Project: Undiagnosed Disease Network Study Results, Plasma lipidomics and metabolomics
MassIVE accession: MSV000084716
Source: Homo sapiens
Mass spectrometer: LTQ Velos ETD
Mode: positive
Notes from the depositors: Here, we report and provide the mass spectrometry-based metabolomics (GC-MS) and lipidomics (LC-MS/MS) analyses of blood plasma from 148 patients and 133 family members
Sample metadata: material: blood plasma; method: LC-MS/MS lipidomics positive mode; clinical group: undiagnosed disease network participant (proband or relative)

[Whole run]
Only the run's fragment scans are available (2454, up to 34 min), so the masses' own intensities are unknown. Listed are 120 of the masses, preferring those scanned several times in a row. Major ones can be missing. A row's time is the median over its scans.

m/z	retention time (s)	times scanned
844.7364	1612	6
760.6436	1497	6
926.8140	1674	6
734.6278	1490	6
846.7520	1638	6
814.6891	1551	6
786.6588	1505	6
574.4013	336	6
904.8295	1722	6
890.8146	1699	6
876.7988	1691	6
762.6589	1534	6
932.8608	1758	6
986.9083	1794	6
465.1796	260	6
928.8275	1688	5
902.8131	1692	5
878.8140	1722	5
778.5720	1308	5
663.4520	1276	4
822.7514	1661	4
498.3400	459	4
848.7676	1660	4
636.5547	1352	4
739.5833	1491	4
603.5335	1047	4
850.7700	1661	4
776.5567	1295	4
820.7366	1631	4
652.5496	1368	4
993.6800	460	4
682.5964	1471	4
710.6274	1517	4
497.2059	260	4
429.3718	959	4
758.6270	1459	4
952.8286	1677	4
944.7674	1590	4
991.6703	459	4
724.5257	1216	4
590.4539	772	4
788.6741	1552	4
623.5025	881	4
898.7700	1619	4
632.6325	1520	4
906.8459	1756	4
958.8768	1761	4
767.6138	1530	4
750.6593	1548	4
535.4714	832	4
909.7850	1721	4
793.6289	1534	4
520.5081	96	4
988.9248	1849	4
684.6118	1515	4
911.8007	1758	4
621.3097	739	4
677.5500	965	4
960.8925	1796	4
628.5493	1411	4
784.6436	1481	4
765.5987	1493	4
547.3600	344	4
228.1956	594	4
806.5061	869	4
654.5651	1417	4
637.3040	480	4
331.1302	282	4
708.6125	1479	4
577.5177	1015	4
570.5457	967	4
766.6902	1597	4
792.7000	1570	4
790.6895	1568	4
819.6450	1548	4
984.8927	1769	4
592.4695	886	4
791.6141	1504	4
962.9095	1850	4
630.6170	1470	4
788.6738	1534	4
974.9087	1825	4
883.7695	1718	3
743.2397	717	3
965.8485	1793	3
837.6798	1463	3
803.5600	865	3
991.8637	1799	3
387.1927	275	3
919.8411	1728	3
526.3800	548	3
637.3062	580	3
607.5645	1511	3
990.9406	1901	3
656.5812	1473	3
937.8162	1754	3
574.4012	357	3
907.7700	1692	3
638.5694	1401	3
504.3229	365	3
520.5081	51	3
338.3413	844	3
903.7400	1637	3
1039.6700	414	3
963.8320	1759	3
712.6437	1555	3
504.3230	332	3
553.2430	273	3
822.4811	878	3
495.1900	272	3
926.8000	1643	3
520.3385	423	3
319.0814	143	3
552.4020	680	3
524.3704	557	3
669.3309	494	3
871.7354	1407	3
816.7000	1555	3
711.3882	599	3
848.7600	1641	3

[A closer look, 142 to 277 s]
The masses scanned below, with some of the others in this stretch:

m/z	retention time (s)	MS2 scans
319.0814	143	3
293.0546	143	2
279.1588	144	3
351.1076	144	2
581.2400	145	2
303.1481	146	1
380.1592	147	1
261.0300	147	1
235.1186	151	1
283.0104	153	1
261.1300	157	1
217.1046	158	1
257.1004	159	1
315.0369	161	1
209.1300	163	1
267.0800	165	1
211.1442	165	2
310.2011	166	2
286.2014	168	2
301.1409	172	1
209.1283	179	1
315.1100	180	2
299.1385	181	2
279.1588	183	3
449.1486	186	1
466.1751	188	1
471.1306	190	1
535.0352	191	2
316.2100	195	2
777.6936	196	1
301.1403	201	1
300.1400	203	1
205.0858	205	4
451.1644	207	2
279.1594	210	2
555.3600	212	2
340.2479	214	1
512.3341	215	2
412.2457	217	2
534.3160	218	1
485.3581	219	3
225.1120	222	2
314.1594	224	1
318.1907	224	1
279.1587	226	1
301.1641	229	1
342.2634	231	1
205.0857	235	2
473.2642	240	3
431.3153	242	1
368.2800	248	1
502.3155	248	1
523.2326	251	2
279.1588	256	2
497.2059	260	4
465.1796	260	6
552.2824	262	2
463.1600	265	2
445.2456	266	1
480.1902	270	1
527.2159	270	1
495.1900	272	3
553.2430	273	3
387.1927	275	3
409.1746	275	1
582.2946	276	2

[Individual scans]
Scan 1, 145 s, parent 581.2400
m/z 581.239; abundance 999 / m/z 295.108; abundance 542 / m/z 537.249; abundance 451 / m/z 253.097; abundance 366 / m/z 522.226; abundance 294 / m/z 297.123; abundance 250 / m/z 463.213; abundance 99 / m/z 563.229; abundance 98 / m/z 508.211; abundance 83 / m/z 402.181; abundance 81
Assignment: Likely formula C33H32N4O6 ([M+H]+, ion C33H33N4O6+). Confidence 0.75. Likely class: Tetrapyrroles and derivatives.
Peaks: 581.239 = C33H33N4O6+ precursor; 563.229 = C33H31N4O5+ loss of H2O; 537.249 = C32H33N4O4+ loss of CO2; 508.211 = C32H30NO5+ loss of CH3N3O; 402.181 = C24H24N3O3+; 297.123 = C17H17N2O3+; 295.108 = C17H15N2O3+; 253.097 = C15H13N2O2+

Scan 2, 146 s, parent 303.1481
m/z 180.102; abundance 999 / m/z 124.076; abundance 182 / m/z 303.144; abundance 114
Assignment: Formula candidates: C12H23N4O3S+ 0.45. Small ions: 124.076 C7H10NO+.

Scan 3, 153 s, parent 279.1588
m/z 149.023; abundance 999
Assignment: Likely formula C16H22O4 ([M+H]+, ion C16H23O4+). Confidence 0.77.
Peaks: 149.023 = C8H5O3+
Ranked candidates for C16H22O4 [M+H]+: Diisobutyl phthalate, CC(C)COC(=O)c1ccccc1C(=O)OCC(C)C, p=0.27; Dibutyl phthalate, CCCCOC(=O)c1ccccc1C(=O)OCCCC, p=0.08; Octyl hydrogen phthalate, CCCCCCCCOC(=O)c1ccccc1C(=O)O, p=0.06; something else, p=0.59

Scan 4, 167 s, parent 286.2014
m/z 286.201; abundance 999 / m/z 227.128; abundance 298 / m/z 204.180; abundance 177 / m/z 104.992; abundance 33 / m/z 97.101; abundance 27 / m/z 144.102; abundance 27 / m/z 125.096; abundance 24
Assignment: Losses from the precursor: C3H9N to 227.128. Small ions: 144.102 C7H14NO2+, 125.096 C8H13O+, 97.101 C7H13+.

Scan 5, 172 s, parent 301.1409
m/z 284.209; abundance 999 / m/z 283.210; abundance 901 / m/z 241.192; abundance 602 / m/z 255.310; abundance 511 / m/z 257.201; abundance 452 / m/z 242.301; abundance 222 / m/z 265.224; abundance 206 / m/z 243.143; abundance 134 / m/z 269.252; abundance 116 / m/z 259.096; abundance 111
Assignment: Ion formula probably C16H22NaO4+. Another ion of the same compound would help confirm this. Some main peaks are unassigned, so the spectrum may be mixed.

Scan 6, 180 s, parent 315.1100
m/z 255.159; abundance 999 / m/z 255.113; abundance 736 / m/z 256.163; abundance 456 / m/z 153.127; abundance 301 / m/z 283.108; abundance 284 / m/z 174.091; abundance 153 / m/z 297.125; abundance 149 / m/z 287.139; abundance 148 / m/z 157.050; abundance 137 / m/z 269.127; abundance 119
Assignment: Losses from the precursor: C2H8NO4P to 174.091. Small ions: 153.127 C10H17O+.

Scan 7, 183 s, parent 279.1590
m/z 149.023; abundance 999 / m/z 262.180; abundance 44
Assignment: Likely formula C16H22O4 ([M+H]+, ion C16H23O4+). Confidence 0.74. Likely class: Benzene and substituted derivatives. A better scan would help confirm this.
Peaks: 149.023 = C8H5O3+
Ranked candidates for C16H22O4 [M+H]+: Dibutyl phthalate, CCCCOC(=O)c1ccccc1C(=O)OCCCC, p=0.25; Diisobutyl phthalate, CC(C)COC(=O)c1ccccc1C(=O)OCC(C)C, p=0.06; Octyl hydrogen phthalate, CCCCCCCCOC(=O)c1ccccc1C(=O)O, p=0.06; something else, p=0.63

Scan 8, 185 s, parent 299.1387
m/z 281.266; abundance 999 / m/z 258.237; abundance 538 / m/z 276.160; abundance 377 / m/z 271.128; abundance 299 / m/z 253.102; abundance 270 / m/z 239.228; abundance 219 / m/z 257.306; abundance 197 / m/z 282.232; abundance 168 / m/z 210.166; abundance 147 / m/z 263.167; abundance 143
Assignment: Ion formula probably C17H19N2O3+. A better scan would help confirm this. Some main peaks are unassigned, so the spectrum may be mixed.

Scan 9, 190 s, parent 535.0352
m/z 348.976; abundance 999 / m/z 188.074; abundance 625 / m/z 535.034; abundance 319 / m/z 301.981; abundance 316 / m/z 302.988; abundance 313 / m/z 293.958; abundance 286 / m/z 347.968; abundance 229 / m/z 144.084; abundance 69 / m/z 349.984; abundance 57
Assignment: Formula candidates: C14H21N2O16P2+ 0.24.

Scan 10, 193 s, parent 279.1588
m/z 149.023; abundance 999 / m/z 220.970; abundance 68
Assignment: Likely formula C16H22O4 ([M+H]+, ion C16H23O4+). Confidence 0.96.
Peaks: 149.023 = C8H5O3+

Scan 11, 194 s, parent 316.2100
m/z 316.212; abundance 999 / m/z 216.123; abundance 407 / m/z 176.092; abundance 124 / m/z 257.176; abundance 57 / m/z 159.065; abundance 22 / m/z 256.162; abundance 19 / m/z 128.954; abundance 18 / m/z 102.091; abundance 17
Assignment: Likely formula C16H29NO5 ([M+H]+, ion C16H30NO5+). Confidence 0.77.
Peaks: 316.212 = C16H30NO5+ precursor; 257.176 = C14H25O4+ loss of C2H5NO; 216.123 = C10H18NO4+; 176.092 = C7H14NO4+; 159.065 = C7H11O4+; 102.091 = C5H12NO+
Ranked candidates for C16H29NO5 [M+H]+: COC(=O)CCC(=O)OCCN1C(C)(C)CC(O)CC1(C)C, p=0.37; C=C(CC(=O)OC)OOCCN1C(C)(C)CC(O)CC1(C)C, p=0.17; something else, p=0.46

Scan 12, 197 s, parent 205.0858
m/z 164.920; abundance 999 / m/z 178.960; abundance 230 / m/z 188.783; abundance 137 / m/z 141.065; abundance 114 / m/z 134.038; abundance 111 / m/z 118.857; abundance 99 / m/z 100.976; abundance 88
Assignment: Ion formula probably C12H13O3+. A better scan would help confirm this.

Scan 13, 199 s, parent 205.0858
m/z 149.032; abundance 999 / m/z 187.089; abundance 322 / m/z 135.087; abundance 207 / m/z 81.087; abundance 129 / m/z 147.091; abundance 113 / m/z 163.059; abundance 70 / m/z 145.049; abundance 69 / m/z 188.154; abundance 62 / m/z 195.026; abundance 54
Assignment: Ion formula probably C12H13O3+. A better scan would help confirm this. Some main peaks are unassigned, so the spectrum may be mixed.

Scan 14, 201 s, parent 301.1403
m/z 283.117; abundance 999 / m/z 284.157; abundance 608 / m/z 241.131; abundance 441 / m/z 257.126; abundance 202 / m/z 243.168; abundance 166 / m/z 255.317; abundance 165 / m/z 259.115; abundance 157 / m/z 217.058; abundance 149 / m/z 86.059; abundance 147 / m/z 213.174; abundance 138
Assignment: The ion is C16H22NaO4+. Another ion of the same compound would help confirm this. Some main peaks are unassigned, so the spectrum may be mixed.

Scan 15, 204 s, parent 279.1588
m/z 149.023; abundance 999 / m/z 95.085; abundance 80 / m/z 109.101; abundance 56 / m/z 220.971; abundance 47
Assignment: Tentatively Dibutyl phthalate, CCCCOC(=O)c1ccccc1C(=O)OCCCC or a related isomer (C16H22O4, [M+H]+). Confidence 0.50.
Peaks: 149.023 = C8H5O3+; 109.101 = C8H13+; 95.085 = C7H11+

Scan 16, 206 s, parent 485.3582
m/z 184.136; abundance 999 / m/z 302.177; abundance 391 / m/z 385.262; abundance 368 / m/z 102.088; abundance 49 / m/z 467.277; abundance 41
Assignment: Ion formula probably C26H49N2O6+. A better scan would help confirm this. Some main peaks are unassigned, so the spectrum may be mixed.

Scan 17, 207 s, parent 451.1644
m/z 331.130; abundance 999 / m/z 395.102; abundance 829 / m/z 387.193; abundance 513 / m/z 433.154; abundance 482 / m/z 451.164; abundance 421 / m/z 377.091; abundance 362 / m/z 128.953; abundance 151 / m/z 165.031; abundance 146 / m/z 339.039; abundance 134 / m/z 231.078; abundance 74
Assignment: Losses from the precursor: H2O to 433.154, C4H8 to 395.102.

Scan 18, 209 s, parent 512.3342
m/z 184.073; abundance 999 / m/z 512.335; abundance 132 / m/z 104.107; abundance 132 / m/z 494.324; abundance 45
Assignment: A weak lead: LPC 16:0;O, C24H50NO8P, [M+H]+. Confidence 0.99.
Peaks: 512.335 = C24H51NO8P+ precursor; 494.324 = C24H49NO7P+ loss of H2O; 184.073 = C5H15NO4P+; 104.107 = C5H14NO+

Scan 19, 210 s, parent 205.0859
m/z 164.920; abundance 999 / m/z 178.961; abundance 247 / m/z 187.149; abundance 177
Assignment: Likely inorganic or metal-containing ion. A better scan would help confirm this. Confidence 0.78.

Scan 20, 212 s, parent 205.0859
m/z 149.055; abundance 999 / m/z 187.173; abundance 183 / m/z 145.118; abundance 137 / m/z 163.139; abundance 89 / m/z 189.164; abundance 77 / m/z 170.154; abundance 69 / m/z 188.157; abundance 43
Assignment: Ion formula probably C12H13O3+. A better scan would help confirm this. Some main peaks are unassigned, so the spectrum may be mixed.

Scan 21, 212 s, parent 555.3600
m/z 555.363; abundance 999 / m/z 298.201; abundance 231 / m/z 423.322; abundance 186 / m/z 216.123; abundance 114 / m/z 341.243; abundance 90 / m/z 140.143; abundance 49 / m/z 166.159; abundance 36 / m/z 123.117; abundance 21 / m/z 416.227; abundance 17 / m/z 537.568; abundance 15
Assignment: Formula candidates: C27H52N2NaO8+ 0.22. Small ions: 166.159 C11H20N+, 140.143 C9H18N+, 123.117 C9H15+.

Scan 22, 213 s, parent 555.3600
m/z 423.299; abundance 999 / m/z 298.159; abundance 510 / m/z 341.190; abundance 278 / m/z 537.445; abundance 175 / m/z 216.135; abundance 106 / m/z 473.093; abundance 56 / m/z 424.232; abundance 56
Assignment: Formula candidates: C27H52N2NaO8+ 0.19; C33H51N2O3S+ 0.14.

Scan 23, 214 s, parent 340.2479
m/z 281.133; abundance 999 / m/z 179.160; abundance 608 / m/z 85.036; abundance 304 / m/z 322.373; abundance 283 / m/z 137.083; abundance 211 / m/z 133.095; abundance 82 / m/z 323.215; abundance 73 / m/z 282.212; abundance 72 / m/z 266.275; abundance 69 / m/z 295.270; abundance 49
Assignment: Ion formula probably C19H34NO4+. A better scan would help confirm this. Some main peaks are unassigned, so the spectrum may be mixed.

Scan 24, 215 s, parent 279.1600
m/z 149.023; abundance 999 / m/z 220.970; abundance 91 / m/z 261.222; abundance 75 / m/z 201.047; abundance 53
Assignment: Likely formula C16H22O4 ([M+H]+, ion C16H23O4+). Confidence 0.89.
Peaks: 149.023 = C8H5O3+

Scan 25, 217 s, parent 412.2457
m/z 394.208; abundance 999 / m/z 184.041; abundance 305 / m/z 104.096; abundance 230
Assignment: The ion is C18H39NO7P+. A better scan would help confirm this.

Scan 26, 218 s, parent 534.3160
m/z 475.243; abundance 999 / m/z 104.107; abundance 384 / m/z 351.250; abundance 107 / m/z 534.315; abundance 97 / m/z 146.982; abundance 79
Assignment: Appears at about the same time as scan 18, and the two masses fit one molecule, C24H50NO8P, as [M+H]+ there and [M+Na]+ here. A weak lead: LPC 16:0;O, C24H50NO8P, [M+Na]+. A better scan would help confirm this. Confidence 0.87.
Peaks: 534.315 = C24H50NNaO8P+ precursor; 475.243 = C21H41NaO8P+ loss of C3H9N; 351.250 = C19H36NaO4+; 146.982 = C2H5NaO4P+; 104.107 = C5H14NO+

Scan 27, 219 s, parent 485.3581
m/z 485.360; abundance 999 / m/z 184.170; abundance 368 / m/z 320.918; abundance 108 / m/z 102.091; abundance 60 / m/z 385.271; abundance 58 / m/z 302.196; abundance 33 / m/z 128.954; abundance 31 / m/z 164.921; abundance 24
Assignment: Likely formula C26H48N2O6 ([M+H]+, ion C26H49N2O6+). A better scan would help confirm this. Confidence 0.78.
Peaks: 485.360 = C26H49N2O6+ precursor; 385.271 = C25H37O3+; 302.196 = C15H28NO5+; 184.170 = C11H22NO+; 102.091 = C5H12NO+
Ranked candidates for C26H48N2O6 [M+H]+: CC1(C)CC(OC(=O)CCC(=O)OC2CC(C)(C)N(CCO)C(C)(C)C2)CC(C)(C)N1CCO, p=0.35; CCON1C(C)(C)CC(OC(=O)CCC(=O)OC2CC(C)(C)N(OCC)C(C)(C)C2)CC1(C)C, p=0.04; something else, p=0.61

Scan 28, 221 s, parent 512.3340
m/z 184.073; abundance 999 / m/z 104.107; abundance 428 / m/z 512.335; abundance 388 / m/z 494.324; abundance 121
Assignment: A weak lead: LPC 16:0;O, C24H50NO8P, [M+H]+. Confidence 0.99.
Peaks: 512.335 = C24H51NO8P+ precursor; 494.324 = C24H49NO7P+ loss of H2O; 184.073 = C5H15NO4P+; 104.107 = C5H14NO+

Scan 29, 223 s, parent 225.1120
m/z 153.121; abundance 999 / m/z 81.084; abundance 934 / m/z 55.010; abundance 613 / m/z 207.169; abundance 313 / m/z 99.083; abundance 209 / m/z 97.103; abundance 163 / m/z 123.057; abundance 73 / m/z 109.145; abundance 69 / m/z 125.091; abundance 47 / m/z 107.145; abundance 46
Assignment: Ion formula probably C12H17O4+. A better scan would help confirm this. Some main peaks are unassigned, so the spectrum may be mixed.

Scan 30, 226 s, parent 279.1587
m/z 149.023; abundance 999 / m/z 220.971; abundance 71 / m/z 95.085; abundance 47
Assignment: Likely formula C16H22O4 ([M+H]+, ion C16H23O4+). Confidence 0.95. Likely class: Benzene and substituted derivatives.
Peaks: 149.023 = C8H5O3+; 95.085 = C7H11+

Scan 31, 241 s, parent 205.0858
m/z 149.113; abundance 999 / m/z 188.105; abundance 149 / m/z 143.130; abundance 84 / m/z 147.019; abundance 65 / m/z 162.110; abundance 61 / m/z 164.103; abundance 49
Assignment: Ion formula probably C12H13O3+. A better scan would help confirm this. Some main peaks are unassigned, so the spectrum may be mixed.

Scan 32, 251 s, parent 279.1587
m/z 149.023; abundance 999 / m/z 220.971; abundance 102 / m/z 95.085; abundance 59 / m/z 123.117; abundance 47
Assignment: Likely formula C16H22O4 ([M+H]+, ion C16H23O4+). Confidence 0.95.
Peaks: 149.023 = C8H5O3+; 123.117 = C9H15+; 95.085 = C7H11+

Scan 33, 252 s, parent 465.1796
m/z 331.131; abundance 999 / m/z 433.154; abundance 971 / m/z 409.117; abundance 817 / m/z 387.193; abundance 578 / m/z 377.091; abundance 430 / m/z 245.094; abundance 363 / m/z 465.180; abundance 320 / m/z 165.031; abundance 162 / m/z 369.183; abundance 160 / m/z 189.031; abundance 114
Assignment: Formula candidates: C20H35O8P2+ 0.53. Top candidate: [M+H]+ of C20H34O8P2. If C20H35O8P2+: assigned ions: 433.154 C19H31O7P2+, 409.117 C16H27O8P2+, 377.091 C15H23O7P2+, 369.183 C19H30O5P+, 245.094 C11H18O4P+, 189.031 C7H10O4P+, 165.031 C5H10O4P+. Losses from the precursor: CH4O to 433.154, C4H8 to 409.117.

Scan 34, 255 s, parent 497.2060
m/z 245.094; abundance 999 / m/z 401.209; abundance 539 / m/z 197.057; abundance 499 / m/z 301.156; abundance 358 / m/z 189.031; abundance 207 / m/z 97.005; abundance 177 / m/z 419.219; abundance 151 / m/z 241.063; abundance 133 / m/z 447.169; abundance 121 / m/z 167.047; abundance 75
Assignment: Ion formula probably C21H39O9P2+. Confidence 0.51.
Peaks: 447.169 = C20H33O7P2+; 401.209 = C20H34O6P+ loss of CH5O3P; 301.156 = C15H26O4P+; 245.094 = C11H18O4P+; 241.063 = C11H14O4P+; 197.057 = C6H14O5P+; 189.031 = C7H10O4P+; 167.047 = C5H12O4P+; 97.005 = CH6O3P+

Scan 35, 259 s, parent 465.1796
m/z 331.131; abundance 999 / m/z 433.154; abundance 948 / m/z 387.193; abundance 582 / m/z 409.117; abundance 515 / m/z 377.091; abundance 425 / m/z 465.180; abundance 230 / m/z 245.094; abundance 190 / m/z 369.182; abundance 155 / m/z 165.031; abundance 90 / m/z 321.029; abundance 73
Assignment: Formula candidates: C20H35O8P2+ 0.52. Top candidate: [M+H]+ of C20H34O8P2. If C20H35O8P2+: peaks explained: 433.154 C19H31O7P2+, 409.117 C16H27O8P2+, 377.091 C15H23O7P2+, 369.182 C19H30O5P+, 321.029 C11H15O7P2+, 245.094 C11H18O4P+, 165.031 C5H10O4P+. Losses from the precursor: CH4O to 433.154, C4H8 to 409.117.

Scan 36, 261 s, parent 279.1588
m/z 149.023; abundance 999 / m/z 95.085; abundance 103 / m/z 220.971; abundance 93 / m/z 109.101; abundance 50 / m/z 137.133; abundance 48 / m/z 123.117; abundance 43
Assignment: Likely formula C16H22O4 ([M+H]+, ion C16H23O4+). Confidence 0.81. Likely class: Benzene and substituted derivatives. A better scan would help confirm this.
Peaks: 149.023 = C8H5O3+; 137.133 = C10H17+; 123.117 = C9H15+; 109.101 = C8H13+; 95.085 = C7H11+
Ranked candidates for C16H22O4 [M+H]+: Dibutyl phthalate, CCCCOC(=O)c1ccccc1C(=O)OCCCC, p=0.25; Octyl hydrogen phthalate, CCCCCCCCOC(=O)c1ccccc1C(=O)O, p=0.05; Diisobutyl phthalate, CC(C)COC(=O)c1ccccc1C(=O)OCC(C)C, p=0.04; something else, p=0.66

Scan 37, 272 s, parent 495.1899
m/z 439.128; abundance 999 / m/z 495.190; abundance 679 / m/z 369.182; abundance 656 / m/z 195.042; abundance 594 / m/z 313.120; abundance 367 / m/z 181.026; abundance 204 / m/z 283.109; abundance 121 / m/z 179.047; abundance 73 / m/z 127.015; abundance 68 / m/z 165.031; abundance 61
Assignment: Formula candidates: C21H37O9P2+ 0.77. Top candidate: [M+H]+ of C21H36O9P2. If C21H37O9P2+: fragment formulas: 439.128 C17H29O9P2+, 369.182 C19H30O5P+, 313.120 C15H22O5P+, 283.109 C14H20O4P+, 195.042 C6H12O5P+, 181.026 C5H10O5P+, 179.047 C6H12O4P+, 165.031 C5H10O4P+, 127.015 C2H8O4P+. Losses from the precursor: C4H8 to 439.128.

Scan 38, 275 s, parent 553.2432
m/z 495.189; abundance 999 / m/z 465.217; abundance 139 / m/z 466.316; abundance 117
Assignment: Ion formula probably C32H33N4O5+. Confidence 0.51.
Peaks: 495.189 = C30H27N2O5+ loss of C2H6N2; 465.217 = C30H29N2O3+ loss of C2H4N2O2

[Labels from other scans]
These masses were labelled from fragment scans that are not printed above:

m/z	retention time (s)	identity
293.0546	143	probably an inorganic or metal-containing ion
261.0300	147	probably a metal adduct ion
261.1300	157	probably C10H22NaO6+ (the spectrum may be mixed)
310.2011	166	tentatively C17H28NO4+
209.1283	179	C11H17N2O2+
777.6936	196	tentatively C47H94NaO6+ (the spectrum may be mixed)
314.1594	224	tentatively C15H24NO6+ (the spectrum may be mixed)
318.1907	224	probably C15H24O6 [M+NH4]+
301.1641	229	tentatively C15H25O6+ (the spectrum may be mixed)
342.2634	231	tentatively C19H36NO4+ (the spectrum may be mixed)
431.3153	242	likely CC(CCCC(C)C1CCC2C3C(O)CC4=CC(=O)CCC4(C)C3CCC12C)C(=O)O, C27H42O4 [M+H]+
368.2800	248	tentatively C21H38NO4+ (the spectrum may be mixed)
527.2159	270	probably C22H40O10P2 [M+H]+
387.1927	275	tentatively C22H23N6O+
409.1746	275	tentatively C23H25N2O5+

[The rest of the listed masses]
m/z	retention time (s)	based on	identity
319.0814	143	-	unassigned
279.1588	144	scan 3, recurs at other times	probably C16H22O4 [M+H]+ (perhaps background, or a peak's tail)
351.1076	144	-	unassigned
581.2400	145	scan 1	probably C33H32N4O6 [M+H]+
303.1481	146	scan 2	unassigned
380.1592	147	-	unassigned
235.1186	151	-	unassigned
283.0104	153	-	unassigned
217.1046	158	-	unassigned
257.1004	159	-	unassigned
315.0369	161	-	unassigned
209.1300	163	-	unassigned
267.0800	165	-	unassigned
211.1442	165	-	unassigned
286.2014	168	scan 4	unassigned
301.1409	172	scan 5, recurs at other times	tentatively C16H22NaO4+ (the spectrum may be mixed) (perhaps background, or a peak's tail)
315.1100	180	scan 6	unassigned
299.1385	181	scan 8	tentatively C17H19N2O3+ (the spectrum may be mixed)
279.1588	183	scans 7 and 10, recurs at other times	probably C16H22O4 [M+H]+ (perhaps background, or a peak's tail)
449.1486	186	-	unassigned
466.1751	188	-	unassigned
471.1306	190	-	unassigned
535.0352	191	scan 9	unassigned
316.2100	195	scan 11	probably C16H29NO5 [M+H]+
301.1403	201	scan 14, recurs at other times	probably C16H22NaO4+ (the spectrum may be mixed) (perhaps background, or a peak's tail)
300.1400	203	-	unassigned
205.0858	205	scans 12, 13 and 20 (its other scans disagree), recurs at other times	tentatively C12H13O3+ (perhaps background, or a peak's tail)
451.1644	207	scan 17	unassigned
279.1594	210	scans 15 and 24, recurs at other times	tentatively Dibutyl phthalate or an isomer, C16H22O4 [M+H]+, usually a lab contaminant (perhaps background, or a peak's tail)
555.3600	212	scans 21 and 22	unassigned
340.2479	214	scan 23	tentatively C19H34NO4+ (the spectrum may be mixed)
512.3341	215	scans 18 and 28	tentatively LPC 16:0;O, C24H50NO8P [M+H]+
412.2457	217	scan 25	probably C18H39NO7P+
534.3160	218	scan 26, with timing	probably [M+Na]+ of the molecule that gives 512.3341 (tentatively LPC 16:0;O)
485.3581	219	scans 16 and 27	probably C26H48N2O6 [M+H]+
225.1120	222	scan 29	tentatively C12H17O4+ (the spectrum may be mixed)
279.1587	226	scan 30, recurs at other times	probably C16H22O4 [M+H]+ (perhaps background, or a peak's tail)
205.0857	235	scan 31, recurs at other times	tentatively C12H13O3+ (the spectrum may be mixed) (perhaps background, or a peak's tail)
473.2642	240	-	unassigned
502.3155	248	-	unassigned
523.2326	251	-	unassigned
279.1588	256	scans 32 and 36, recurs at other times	probably C16H22O4 [M+H]+ (perhaps background, or a peak's tail)
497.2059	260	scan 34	tentatively C21H39O9P2+
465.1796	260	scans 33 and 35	unassigned
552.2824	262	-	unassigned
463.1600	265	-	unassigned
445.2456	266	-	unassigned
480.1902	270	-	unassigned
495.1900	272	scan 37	unassigned
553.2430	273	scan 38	tentatively C32H33N4O5+
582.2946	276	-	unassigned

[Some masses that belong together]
- At 215 s, 2 masses probably come from one molecule, tentatively LPC 16:0;O (C24H50NO8P): 512.3341 [M+H]+ and 534.3160 [M+Na]+.